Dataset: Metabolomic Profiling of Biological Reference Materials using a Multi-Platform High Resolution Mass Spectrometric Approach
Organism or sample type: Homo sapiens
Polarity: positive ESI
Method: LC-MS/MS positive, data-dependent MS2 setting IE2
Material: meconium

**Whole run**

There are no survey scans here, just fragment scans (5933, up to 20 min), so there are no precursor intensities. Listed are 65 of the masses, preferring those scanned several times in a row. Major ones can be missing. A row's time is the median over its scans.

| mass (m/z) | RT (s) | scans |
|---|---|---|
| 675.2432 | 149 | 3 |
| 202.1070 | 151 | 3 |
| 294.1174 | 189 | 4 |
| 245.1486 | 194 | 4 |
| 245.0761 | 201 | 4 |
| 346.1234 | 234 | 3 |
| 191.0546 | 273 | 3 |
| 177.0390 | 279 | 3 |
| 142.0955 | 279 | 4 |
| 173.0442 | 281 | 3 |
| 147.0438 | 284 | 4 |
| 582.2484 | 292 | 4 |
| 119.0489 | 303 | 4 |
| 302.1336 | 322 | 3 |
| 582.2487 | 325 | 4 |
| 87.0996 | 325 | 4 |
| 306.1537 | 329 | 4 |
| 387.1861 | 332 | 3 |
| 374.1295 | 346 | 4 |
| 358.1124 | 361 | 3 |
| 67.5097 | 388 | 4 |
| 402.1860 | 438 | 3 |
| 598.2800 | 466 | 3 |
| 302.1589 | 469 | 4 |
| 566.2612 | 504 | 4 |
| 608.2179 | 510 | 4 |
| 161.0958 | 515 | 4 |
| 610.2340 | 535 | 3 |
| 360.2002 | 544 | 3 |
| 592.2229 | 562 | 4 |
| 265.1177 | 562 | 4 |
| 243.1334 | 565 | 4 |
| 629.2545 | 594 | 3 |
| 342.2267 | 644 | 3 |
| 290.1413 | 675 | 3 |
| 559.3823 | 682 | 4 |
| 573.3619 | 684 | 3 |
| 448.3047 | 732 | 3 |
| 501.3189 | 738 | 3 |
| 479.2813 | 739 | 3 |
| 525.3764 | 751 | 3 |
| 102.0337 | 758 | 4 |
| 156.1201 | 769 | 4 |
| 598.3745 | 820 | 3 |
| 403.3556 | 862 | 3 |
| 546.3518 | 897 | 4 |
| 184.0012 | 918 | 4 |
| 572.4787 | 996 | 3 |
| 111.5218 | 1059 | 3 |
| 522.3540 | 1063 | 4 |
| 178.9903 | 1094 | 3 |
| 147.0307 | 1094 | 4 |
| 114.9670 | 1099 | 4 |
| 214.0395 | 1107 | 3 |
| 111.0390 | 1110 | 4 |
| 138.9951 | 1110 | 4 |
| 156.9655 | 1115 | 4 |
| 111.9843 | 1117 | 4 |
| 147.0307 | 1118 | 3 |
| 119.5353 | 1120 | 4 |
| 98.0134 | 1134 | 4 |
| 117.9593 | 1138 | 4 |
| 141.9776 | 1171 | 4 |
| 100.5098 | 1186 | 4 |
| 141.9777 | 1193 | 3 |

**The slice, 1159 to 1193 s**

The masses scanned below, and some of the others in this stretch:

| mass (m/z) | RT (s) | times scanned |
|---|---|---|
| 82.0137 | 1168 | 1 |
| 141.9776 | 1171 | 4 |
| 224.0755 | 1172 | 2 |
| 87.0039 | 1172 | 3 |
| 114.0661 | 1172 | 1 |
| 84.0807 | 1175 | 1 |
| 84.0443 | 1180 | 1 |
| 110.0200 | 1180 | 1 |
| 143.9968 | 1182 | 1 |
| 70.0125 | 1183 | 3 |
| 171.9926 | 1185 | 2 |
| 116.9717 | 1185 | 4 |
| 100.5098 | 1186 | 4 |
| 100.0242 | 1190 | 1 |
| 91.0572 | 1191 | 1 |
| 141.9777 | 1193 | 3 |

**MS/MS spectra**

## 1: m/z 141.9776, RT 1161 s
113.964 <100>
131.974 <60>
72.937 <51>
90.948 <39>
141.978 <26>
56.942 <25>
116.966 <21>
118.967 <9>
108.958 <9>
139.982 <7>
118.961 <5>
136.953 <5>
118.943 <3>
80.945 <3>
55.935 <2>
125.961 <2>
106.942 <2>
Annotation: Likely inorganic or metal-containing ion. Confidence 0.80.

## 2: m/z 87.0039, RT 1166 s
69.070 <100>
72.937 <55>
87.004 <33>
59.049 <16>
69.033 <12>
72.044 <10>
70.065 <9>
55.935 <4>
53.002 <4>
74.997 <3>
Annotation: Not annotated.

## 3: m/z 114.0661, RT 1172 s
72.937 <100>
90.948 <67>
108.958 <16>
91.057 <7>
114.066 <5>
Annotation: Ion formula probably C4H8N3O+. This spectrum alone may not be enough to confirm it. Much of the strong signal is not assigned to this ion.

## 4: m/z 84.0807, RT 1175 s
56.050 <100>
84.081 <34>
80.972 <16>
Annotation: C5H10N+; most likely C5H9N as [M+H]+. No structure assigned. A better scan would help confirm this. Confidence 0.91.
Possible structures for C5H9N [M+H]+ (probability):
- Pentanenitrile, CCCCC#N: 0.29
- 2-Methylbutyronitrile, CCC(C)C#N: 0.05
- 1-methyl-1-azaspiro[2.2]pentane, CN1CC12CC2: 0.03
- other: 0.63
Peak assignments:
- 84.081 precursor
- 56.050 C3H6N+ (C2H4 lost)

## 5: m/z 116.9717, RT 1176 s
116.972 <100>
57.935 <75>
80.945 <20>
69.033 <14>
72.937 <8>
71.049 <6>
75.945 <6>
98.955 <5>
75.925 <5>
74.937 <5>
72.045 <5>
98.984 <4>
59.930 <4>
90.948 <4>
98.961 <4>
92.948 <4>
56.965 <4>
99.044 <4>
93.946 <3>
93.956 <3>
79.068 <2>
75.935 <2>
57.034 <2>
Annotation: Likely inorganic or metal-containing ion. Confidence 0.80.

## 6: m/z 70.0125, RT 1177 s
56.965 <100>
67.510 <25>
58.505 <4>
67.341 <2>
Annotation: Likely inorganic or metal-containing ion. A better scan would help confirm this. Confidence 0.78.

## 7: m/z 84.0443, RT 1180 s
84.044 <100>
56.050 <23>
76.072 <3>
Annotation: C4H6NO+; most likely C4H5NO as [M+H]+. No structure assigned. A better scan would help confirm this. Confidence 0.84.
Possible structures for C4H5NO [M+H]+ (probability):
- 3-methylideneazetidin-2-one, C=C1CNC1=O: 0.07
- allyl isocyanate, C=CCN=C=O: 0.04
- 3-ethenylaziridin-2-one, C=CC1NC1=O: 0.03
- other: 0.86
Peak assignments:
- 84.044 precursor
- 56.050 C3H6N+ (CO lost)

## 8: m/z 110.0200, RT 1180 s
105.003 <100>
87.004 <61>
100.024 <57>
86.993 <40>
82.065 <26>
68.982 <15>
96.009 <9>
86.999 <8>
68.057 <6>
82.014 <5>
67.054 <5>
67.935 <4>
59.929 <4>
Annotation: Likely inorganic or metal-containing ion. Confidence 0.65.

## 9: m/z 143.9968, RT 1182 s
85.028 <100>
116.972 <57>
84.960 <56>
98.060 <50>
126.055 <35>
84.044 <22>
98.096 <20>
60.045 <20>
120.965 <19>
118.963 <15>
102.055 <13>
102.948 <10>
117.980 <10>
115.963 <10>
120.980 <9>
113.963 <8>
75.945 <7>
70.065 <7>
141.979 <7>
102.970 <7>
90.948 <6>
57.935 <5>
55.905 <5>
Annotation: Likely inorganic or metal-containing ion. Confidence 0.80.

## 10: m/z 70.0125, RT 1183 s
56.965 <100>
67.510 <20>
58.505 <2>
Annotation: Likely inorganic or metal-containing ion. A better scan would help confirm this. Confidence 0.78.

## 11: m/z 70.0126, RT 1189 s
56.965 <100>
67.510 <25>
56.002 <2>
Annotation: Likely inorganic or metal-containing ion. A better scan would help confirm this. Confidence 0.78.

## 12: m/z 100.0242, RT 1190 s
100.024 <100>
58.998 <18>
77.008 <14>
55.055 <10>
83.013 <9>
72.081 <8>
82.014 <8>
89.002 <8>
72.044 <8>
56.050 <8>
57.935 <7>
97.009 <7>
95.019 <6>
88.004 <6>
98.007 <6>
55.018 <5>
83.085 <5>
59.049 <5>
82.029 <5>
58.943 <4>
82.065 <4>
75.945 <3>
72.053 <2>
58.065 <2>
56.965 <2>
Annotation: Losses from the precursor: H2O to 82.014.

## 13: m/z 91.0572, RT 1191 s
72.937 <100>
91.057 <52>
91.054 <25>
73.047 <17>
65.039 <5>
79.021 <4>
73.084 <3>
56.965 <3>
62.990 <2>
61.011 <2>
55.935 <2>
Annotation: Losses from the precursor: H2O to 73.047.

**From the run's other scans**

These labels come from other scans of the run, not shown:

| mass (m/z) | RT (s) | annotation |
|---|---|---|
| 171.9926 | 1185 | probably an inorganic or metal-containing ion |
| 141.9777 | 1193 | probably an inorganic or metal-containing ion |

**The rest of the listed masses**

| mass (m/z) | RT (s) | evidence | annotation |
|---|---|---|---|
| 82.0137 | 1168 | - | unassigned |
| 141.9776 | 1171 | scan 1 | probably an inorganic or metal-containing ion |
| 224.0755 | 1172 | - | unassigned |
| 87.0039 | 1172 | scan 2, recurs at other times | unassigned (perhaps background, or a peak's tail) |
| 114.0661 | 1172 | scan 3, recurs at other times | tentatively C4H8N3O+ (the spectrum may be mixed) (perhaps background, or a peak's tail) |
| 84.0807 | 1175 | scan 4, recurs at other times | probably C5H9N [M+H]+ (perhaps background, or a peak's tail) |
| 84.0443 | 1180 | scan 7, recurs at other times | probably C4H5NO [M+H]+ (perhaps background, or a peak's tail) |
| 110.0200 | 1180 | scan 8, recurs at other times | probably an inorganic or metal-containing ion (perhaps background, or a peak's tail) |
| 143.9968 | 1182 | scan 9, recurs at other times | probably an inorganic or metal-containing ion (perhaps background, or a peak's tail) |
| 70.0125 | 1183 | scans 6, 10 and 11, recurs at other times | probably an inorganic or metal-containing ion (perhaps background, or a peak's tail) |
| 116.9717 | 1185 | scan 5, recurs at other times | probably an inorganic or metal-containing ion (perhaps background, or a peak's tail) |
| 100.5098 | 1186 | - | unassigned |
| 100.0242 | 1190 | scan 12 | unassigned |
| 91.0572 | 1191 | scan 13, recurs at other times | unassigned (perhaps background, or a peak's tail) |